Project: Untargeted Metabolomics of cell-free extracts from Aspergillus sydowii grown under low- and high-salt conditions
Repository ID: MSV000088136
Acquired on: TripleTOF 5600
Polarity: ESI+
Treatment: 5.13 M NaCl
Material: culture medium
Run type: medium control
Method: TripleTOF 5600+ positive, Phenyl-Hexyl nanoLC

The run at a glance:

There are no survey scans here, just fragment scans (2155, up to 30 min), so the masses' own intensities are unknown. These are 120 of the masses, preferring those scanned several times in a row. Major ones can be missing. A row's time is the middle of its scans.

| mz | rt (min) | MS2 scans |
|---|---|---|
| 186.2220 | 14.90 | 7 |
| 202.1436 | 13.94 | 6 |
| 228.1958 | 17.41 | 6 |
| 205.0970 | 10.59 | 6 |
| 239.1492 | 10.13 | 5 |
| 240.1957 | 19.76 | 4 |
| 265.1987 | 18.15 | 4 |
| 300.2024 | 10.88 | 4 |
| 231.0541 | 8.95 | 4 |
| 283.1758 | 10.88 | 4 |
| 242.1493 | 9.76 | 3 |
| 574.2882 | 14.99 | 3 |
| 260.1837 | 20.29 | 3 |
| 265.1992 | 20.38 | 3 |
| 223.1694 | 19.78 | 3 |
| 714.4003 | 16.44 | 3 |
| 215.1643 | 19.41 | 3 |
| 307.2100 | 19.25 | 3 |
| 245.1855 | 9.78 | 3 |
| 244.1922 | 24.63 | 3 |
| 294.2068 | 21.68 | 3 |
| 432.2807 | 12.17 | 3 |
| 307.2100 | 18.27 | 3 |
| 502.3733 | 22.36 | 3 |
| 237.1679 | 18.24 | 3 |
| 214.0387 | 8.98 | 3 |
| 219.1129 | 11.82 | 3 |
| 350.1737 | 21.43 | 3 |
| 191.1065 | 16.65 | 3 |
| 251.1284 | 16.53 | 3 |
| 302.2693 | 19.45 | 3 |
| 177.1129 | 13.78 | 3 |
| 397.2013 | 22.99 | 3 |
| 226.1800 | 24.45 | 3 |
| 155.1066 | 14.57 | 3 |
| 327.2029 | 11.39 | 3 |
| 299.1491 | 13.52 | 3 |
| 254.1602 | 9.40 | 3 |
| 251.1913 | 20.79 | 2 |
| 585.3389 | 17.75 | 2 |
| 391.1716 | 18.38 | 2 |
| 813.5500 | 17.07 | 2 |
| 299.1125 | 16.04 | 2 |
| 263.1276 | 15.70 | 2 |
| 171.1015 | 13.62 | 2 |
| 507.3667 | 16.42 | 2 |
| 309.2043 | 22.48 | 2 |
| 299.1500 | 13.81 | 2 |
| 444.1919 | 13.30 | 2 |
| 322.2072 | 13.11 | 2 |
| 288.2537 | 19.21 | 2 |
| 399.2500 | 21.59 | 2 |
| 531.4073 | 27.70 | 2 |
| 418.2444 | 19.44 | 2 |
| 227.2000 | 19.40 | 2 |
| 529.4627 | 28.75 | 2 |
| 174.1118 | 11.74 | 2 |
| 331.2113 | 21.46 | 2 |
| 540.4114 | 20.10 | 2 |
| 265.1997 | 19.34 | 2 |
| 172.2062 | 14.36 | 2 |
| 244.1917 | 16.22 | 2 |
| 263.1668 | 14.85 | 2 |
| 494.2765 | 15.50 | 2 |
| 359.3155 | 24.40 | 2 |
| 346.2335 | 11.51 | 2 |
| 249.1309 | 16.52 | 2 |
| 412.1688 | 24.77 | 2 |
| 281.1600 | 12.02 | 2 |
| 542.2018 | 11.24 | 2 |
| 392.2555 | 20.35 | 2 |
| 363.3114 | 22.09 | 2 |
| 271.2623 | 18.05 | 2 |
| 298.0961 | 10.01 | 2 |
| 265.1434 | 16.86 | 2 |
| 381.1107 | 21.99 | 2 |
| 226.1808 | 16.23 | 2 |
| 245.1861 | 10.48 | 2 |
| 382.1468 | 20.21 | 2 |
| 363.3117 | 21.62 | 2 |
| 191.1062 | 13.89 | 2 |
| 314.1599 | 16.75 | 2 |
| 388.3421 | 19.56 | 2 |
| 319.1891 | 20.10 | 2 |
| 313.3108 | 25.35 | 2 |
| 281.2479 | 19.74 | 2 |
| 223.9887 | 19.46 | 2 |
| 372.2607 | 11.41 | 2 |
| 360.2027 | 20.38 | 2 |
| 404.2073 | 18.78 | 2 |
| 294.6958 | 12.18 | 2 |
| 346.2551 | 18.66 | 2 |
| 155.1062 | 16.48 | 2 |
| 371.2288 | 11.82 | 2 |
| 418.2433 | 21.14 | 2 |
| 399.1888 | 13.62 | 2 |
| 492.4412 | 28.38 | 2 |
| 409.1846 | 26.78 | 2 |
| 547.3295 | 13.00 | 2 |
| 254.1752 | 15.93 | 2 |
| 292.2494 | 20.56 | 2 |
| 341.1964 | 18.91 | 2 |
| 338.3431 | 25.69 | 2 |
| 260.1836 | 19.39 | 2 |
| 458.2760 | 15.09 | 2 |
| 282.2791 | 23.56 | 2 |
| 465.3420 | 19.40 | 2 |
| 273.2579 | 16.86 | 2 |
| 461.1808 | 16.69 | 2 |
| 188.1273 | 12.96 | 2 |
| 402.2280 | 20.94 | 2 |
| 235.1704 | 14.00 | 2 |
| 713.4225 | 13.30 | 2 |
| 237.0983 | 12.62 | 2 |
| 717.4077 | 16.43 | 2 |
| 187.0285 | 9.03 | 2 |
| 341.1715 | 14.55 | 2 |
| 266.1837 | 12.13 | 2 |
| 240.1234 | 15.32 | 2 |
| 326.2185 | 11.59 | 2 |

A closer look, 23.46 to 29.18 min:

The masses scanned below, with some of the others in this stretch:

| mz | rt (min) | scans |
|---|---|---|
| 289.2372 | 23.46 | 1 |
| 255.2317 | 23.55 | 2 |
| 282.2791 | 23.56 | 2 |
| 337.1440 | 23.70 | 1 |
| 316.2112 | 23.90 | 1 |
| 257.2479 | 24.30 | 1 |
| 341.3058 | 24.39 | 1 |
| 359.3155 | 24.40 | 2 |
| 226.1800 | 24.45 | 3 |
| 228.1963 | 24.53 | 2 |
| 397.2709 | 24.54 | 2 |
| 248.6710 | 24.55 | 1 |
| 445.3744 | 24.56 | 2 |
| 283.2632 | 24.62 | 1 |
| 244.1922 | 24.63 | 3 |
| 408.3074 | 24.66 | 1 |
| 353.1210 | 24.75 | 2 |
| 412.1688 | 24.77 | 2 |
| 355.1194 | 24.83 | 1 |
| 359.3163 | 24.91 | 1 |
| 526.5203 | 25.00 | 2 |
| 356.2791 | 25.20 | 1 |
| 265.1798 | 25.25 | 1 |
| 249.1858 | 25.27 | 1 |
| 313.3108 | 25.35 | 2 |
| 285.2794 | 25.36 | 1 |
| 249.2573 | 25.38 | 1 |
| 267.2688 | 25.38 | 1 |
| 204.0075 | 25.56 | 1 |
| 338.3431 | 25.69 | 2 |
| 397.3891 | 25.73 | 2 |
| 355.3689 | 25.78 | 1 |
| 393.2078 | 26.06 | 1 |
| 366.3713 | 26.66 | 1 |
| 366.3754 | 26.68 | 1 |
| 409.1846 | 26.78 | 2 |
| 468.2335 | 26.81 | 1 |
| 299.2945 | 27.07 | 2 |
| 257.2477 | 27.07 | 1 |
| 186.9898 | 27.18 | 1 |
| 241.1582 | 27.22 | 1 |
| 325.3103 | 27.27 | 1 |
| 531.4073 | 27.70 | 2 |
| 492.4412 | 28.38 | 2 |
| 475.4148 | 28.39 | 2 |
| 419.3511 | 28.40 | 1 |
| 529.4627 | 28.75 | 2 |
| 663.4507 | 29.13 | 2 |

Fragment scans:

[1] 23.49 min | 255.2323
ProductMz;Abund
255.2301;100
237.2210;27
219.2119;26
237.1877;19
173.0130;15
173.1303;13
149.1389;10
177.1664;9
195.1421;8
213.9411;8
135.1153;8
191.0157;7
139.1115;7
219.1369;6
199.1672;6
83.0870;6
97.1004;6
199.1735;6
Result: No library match. No formula scored well. Neutral losses: 2 H2O to 219.2119. Small ions: 97.1004 C7H13+, 83.0870 C6H11+.

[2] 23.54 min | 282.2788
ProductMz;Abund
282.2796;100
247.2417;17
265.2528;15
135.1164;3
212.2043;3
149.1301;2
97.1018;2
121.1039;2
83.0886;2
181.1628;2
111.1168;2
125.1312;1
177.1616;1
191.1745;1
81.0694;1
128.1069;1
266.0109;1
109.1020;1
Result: Ion formula C18H36NO+; adduct and structure open.
Peaks: 282.2796 precursor; 265.2528 C18H33O+ (loss of NH3); 247.2417 C18H31+ (loss of H2O + NH3); 135.1164 C10H15+; 128.1069 C7H14NO+; 111.1168 C8H15+; 109.1020 C8H13+; 97.1018 C7H13+; 81.0694 C6H9+

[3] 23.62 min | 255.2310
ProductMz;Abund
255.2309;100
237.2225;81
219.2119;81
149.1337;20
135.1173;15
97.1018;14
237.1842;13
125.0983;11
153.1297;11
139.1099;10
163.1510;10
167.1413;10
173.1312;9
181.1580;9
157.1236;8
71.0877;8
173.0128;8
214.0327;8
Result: Ion formula C16H31O2+; adduct and structure open.
Peaks: 255.2309 precursor; 237.2225 C16H29O+ (loss of H2O); 219.2119 C16H27+ (loss of 2 H2O); 157.1236 C9H17O2+ (loss of C7H14); 135.1173 C10H15+; 97.1018 C7H13+

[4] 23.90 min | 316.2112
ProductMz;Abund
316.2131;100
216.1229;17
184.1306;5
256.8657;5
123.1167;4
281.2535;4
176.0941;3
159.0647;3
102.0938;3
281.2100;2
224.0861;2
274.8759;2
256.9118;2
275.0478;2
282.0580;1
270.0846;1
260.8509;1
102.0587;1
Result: Ion formula probably C16H30NO5+.

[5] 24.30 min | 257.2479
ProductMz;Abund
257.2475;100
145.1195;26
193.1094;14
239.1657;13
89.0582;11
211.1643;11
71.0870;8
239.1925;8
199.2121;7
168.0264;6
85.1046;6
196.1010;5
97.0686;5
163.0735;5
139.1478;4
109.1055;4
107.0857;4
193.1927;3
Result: C16H33O2+; most likely C16H32O2 as [M+H]+. No structure assigned.

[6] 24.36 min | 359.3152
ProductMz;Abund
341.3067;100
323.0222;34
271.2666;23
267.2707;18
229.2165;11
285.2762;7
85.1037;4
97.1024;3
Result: Probably MG 18:0, C21H42O4, as [M+H]+.
Peaks: 341.3067 C21H41O3+ (loss of H2O); 267.2707 C18H35O+ (loss of C3H8O3); 229.2165 C14H29O2+

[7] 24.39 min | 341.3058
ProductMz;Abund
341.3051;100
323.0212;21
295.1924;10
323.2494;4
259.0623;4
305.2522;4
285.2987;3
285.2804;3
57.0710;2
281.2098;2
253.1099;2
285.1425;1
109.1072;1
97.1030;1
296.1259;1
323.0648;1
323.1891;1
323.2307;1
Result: Ion formula probably C21H41O3+.

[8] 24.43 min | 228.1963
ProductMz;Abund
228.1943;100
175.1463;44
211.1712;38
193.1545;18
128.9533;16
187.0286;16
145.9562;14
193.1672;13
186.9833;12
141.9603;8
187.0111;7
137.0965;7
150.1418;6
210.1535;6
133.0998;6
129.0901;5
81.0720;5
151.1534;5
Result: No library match. No formula scored well. Neutral losses: NH3 to 211.1712.

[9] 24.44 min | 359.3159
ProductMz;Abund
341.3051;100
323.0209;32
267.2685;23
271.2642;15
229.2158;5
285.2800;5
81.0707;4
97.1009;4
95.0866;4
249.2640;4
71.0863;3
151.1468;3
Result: Probably MG 18:0, C21H42O4, as [M+H]+.
Peaks: 341.3051 C21H41O3+ (loss of H2O); 285.2800 C18H37O2+ (loss of C3H6O2); 271.2642 C17H35O2+ (loss of C4H8O2); 267.2685 C18H35O+ (loss of C3H8O3); 229.2158 C14H29O2+; 97.1009 C7H13+; 81.0707 C6H9+

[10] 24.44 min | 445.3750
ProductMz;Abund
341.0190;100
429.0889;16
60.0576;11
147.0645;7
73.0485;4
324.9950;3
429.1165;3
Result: Reads as siloxane background ion.

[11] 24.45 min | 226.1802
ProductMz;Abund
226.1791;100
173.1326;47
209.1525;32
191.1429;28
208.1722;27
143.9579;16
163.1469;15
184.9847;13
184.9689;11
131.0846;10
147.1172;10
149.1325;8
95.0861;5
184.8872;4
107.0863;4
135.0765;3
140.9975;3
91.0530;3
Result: Ion formula C13H24NO2+; adduct and structure open. A better scan would help confirm this.

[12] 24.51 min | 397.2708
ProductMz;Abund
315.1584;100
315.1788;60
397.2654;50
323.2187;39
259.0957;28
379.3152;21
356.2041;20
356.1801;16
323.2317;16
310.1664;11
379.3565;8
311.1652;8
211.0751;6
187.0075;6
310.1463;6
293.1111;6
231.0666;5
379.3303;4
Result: Ion formula C21H42KO4+; adduct and structure open. This ion alone may not settle the call. Some main peaks are unassigned, so the spectrum may be mixed.

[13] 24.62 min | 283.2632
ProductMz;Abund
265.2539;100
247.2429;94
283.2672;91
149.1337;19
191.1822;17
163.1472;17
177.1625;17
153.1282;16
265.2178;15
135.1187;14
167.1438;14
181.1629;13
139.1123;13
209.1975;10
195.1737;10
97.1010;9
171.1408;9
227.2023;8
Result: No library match. Candidate ion formulas, none certain: C18H35O2+, score 0.90. If right, neutral C18H34O2, [M+H]+. Under C18H35O2+: assigned product ions: 265.2539 C18H33O+, 247.2429 C18H31+, 227.2023 C14H27O2+, 195.1737 C13H23O+, 167.1438 C11H19O+, 153.1282 C10H17O+, 149.1337 C11H17+, 139.1123 C9H15O+, 97.1010 C7H13+. Neutral losses: H2O to 265.2539, 2 H2O to 247.2429.

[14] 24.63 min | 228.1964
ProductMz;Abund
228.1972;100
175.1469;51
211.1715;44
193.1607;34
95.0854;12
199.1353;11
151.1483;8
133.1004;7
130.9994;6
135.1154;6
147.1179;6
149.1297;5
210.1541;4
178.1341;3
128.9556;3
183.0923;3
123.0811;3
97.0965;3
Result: Ion formula C13H26NO2+; adduct and structure open. A better scan would help confirm this.
Peaks: 228.1972 precursor; 211.1715 C13H23O2+ (loss of NH3); 193.1607 C13H21O+ (loss of H2O + NH3); 151.1483 C11H19+ (loss of C2H7NO2); 147.1179 C11H15+; 123.0811 C8H11O+; 95.0854 C7H11+

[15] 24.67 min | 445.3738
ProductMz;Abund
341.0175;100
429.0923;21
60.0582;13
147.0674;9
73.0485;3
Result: Reads as siloxane background ion.

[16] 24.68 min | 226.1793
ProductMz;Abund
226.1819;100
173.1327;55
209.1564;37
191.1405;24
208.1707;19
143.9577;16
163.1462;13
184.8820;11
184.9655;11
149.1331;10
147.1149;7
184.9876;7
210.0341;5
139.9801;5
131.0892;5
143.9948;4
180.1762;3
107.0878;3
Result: Ion formula C13H24NO2+; adduct and structure open. A better scan would help confirm this.

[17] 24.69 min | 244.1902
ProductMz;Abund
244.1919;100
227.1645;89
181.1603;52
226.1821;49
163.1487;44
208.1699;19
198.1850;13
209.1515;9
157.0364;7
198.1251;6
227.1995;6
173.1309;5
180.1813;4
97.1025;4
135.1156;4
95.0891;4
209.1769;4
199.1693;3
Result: Ion formula C13H26NO3+; adduct and structure open.
Peaks: 244.1919 precursor; 227.1645 C13H23O3+ (loss of NH3); 226.1821 C13H24NO2+ (loss of H2O); 208.1699 C13H22NO+ (loss of 2 H2O); 198.1850 C12H24NO+ (loss of CH2O2); 181.1603 C12H21O+ (loss of CH5NO2); 163.1487 C12H19+; 97.1025 C7H13+
Structure candidates for C13H25NO3 [M+H]+, most likely first: 13-amino-13-oxotridecanoic acid, NC(=O)CCCCCCCCCCCC(=O)O (in silico), p=11%; other, p=89%

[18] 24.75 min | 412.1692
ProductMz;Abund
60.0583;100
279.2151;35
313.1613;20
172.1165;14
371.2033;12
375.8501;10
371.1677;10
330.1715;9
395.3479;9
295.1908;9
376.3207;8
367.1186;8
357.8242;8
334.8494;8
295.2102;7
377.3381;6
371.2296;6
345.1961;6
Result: Ion formula probably C22H26N3O3S+.
Peaks: 172.1165 C9H18NS+

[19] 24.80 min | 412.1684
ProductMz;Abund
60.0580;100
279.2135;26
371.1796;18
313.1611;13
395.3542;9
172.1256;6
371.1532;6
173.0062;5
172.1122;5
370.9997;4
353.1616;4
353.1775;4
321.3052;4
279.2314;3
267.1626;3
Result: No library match. Candidate ion formulas, none certain: C23H27NO4P+, score 0.55. Under C23H27NO4P+: fragment formulas: 313.1611 C23H21O+, 279.2135 C21H27+, 172.1122 C12H14N+.

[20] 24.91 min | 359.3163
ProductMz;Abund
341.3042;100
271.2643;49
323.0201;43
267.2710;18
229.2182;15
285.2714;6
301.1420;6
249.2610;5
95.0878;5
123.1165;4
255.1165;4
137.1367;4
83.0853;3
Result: A weak lead: MG 18:0, C21H42O4, [M+H]+.
Peaks: 341.3042 C21H41O3+ (loss of H2O); 271.2643 C17H35O2+ (loss of C4H8O2); 267.2710 C18H35O+ (loss of C3H8O3); 229.2182 C14H29O2+

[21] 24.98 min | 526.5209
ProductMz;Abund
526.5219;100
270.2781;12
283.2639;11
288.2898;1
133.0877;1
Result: C33H68NO3+; most likely C33H67NO3 as [M+H]+. No structure assigned. Likely class: Fatty Acyls.
Peaks: 526.5219 precursor; 288.2898 C17H38NO2+; 283.2639 C18H35O2+

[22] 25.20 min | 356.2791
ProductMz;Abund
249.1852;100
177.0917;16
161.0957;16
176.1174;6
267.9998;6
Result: C20H38NO4+; most likely C20H34O4 as [M+NH4]+. No structure assigned. Some main peaks are unassigned, so the spectrum may be mixed.

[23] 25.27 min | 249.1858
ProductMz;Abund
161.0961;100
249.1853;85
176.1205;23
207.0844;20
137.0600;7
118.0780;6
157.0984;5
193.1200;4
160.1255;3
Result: Ion formula C16H25O2+; adduct and structure open.
Peaks: 249.1853 precursor; 176.1205 C12H16O+•; 161.0961 C11H13O+ (loss of C5H12O); 137.0600 C8H9O2+

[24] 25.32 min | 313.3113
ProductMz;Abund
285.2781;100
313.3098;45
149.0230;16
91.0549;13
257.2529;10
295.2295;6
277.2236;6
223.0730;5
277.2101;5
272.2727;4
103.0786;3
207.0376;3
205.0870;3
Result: Ion formula probably C20H41O2+. A better scan would help confirm this.
Peaks: 313.3098 precursor; 285.2781 C18H37O2+ (loss of C2H4)
Structure candidates for C20H40O2 [M+H]+, most likely first: ethyl stearate, CCCCCCCCCCCCCCCCCC(=O)OCC, p=14%; other, p=86%

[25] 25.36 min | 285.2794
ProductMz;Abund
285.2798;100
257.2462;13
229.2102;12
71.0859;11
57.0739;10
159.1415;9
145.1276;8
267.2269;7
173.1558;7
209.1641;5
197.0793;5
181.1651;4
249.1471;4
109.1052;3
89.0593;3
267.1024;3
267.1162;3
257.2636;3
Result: C18H37O2+; most likely C18H36O2 as [M+H]+. No structure assigned.

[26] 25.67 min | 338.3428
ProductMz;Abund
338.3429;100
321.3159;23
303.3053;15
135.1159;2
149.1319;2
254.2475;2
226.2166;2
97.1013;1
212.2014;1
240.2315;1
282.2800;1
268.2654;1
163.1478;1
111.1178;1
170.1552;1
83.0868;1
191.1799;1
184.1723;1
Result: Ion formula C22H44NO+; adduct and structure open. Likely class: Fatty Acyls.
Peaks: 338.3429 precursor; 321.3159 C22H41O+ (loss of NH3); 303.3053 C22H39+ (loss of H2O + NH3); 282.2800 C18H36NO+ (loss of C4H8); 268.2654 C17H34NO+ (loss of C5H10); 254.2475 C16H32NO+ (loss of C6H12); 240.2315 C15H30NO+ (loss of C7H14); 226.2166 C14H28NO+; 212.2014 C13H26NO+; 170.1552 C10H20NO+; 163.1478 C12H19+; 149.1319 C11H17+; 111.1178 C8H15+; 97.1013 C7H13+; 83.0868 C6H11+

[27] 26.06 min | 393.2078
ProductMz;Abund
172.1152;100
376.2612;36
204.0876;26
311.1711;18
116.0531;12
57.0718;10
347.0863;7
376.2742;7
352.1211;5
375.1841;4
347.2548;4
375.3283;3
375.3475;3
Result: Ion formula probably C18H37N2OS3+. A better scan would help confirm this.
Peaks: 204.0876 C9H18NS2+; 172.1152 C9H18NS+; 116.0531 C5H10NS+

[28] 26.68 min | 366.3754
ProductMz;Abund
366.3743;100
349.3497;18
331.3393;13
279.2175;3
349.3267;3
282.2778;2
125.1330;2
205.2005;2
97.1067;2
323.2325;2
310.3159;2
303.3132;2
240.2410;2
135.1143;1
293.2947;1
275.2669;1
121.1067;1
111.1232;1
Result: Ion formula C24H48NO+; adduct and structure open. A better scan would help confirm this.
Peaks: 366.3743 precursor; 349.3497 C24H45O+ (loss of NH3); 331.3393 C24H43+ (loss of H2O + NH3); 125.1330 C9H17+

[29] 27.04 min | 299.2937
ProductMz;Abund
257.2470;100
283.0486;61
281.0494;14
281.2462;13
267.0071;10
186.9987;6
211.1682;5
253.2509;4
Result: [M+H]+ of C19H38O2; a weak lead is Isopropyl palmitate, CCCCCCCCCCCCCCCC(=O)OC(C)C or something close to it.
Peaks: 257.2470 C16H33O2+ (loss of C3H6)

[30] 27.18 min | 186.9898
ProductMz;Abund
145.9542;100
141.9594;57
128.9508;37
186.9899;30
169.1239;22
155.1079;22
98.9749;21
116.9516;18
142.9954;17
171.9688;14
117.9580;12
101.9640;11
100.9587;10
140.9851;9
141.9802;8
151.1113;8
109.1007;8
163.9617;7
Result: Reads as inorganic or metal-containing ion.

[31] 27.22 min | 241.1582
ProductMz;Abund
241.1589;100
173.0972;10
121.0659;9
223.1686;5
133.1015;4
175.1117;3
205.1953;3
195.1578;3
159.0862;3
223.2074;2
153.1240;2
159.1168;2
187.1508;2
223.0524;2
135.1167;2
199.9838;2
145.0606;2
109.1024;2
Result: Ion formula C17H21O+; adduct and structure open.

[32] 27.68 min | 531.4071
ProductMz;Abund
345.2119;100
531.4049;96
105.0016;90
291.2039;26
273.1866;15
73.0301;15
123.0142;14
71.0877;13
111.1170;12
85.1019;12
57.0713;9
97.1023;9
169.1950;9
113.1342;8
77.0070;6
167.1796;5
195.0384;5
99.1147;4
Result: [M+H]+ of C30H58O5S; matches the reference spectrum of CCCCCCCCCCCCOC(=O)CCSCCC(=O)OCCCCCCC(O)CCCCC. The spectrum does not place double bonds or branches.
Peaks: 531.4049 precursor; 345.2119 C18H33O4S+; 273.1866 C18H25O2+; 169.1950 C12H25+; 167.1796 C12H23+; 111.1170 C8H15+; 105.0016 C3H5O2S+; 97.1023 C7H13+; 85.1019 C6H13+; 77.0070 C2H5OS+

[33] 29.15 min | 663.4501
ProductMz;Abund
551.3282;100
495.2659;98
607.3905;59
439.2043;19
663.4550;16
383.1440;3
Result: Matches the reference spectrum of Tris(2,4-di-tert-butylphenyl)phosphate. Formula C42H63O4P, ion [M+H]+, structure P(=O)(Oc1ccc(C(C)(C)C)cc1C(C)(C)C)(Oc1ccc(C(C)(C)C)cc1C(C)(C)C)Oc1ccc(C(C)(C)C)cc1C(C)(C)C.
Peaks: 663.4550 precursor; 607.3905 C38H56O4P+ (loss of C4H8); 551.3282 C34H48O4P+; 495.2659 C30H40O4P+; 439.2043 C26H32O4P+; 383.1440 C22H24O4P+

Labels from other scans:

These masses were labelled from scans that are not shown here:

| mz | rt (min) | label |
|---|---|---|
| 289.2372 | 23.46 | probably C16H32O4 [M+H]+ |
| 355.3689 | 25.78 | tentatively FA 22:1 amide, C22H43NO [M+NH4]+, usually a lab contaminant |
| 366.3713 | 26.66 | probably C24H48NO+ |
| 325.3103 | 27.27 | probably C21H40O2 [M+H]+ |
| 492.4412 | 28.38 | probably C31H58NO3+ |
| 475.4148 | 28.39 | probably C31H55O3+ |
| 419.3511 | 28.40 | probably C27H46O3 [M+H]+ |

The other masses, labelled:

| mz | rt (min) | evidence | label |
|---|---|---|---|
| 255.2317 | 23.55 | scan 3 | C16H31O2+ |
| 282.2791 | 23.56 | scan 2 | C18H36NO+ |
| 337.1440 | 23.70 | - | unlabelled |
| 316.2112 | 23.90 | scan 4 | tentatively C16H30NO5+ |
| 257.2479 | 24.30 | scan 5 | probably C16H32O2 [M+H]+ |
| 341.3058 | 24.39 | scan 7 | tentatively C21H41O3+ |
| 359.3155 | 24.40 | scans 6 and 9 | likely MG 18:0, C21H42O4 [M+H]+ |
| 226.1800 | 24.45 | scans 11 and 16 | probably C13H24NO2+ |
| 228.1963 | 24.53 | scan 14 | probably C13H26NO2+ |
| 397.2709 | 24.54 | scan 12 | probably C21H42KO4+ (the spectrum may be mixed) |
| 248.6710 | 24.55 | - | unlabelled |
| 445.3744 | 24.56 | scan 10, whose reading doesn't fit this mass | unlabelled |
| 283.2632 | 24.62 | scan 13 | unlabelled |
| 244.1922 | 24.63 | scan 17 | C13H26NO3+ |
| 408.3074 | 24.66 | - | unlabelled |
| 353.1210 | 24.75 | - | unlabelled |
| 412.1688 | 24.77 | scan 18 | tentatively C22H26N3O3S+ |
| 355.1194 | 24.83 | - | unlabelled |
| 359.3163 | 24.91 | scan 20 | tentatively MG 18:0, C21H42O4 [M+H]+ |
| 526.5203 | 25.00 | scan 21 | probably C33H67NO3 [M+H]+ |
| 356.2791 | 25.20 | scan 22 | probably C20H34O4 [M+NH4]+ (the spectrum may be mixed) |
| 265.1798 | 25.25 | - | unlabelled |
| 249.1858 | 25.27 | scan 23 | C16H25O2+ |
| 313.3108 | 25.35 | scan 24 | tentatively C20H41O2+ |
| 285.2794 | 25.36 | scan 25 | probably C18H36O2 [M+H]+ |
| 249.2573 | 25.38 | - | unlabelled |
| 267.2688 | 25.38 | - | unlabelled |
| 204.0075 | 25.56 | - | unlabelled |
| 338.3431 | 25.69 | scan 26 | C22H44NO+ |
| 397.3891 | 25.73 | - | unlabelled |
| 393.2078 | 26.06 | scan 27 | tentatively C18H37N2OS3+ |
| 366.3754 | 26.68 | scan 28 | probably C24H48NO+ |
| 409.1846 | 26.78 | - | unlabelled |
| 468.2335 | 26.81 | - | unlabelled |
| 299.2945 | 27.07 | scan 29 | tentatively Isopropyl palmitate or an isomer, C19H38O2 [M+H]+, usually a lab contaminant |
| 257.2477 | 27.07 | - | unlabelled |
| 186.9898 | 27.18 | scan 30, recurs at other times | probably an inorganic or metal-containing ion (perhaps background, or a peak's tail) |
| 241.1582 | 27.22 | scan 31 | probably C17H21O+ |
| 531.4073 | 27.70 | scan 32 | putatively CCCCCCCCCCCCOC(=O)CCSCCC(=O)OCCCCCCC(O)CCCCC or an isomer, C30H58O5S [M+H]+, usually a lab contaminant |
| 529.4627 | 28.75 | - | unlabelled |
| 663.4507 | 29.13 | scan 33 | putatively Tris(2,4-di-tert-butylphenyl)phosphate, C42H63O4P [M+H]+, usually a lab contaminant |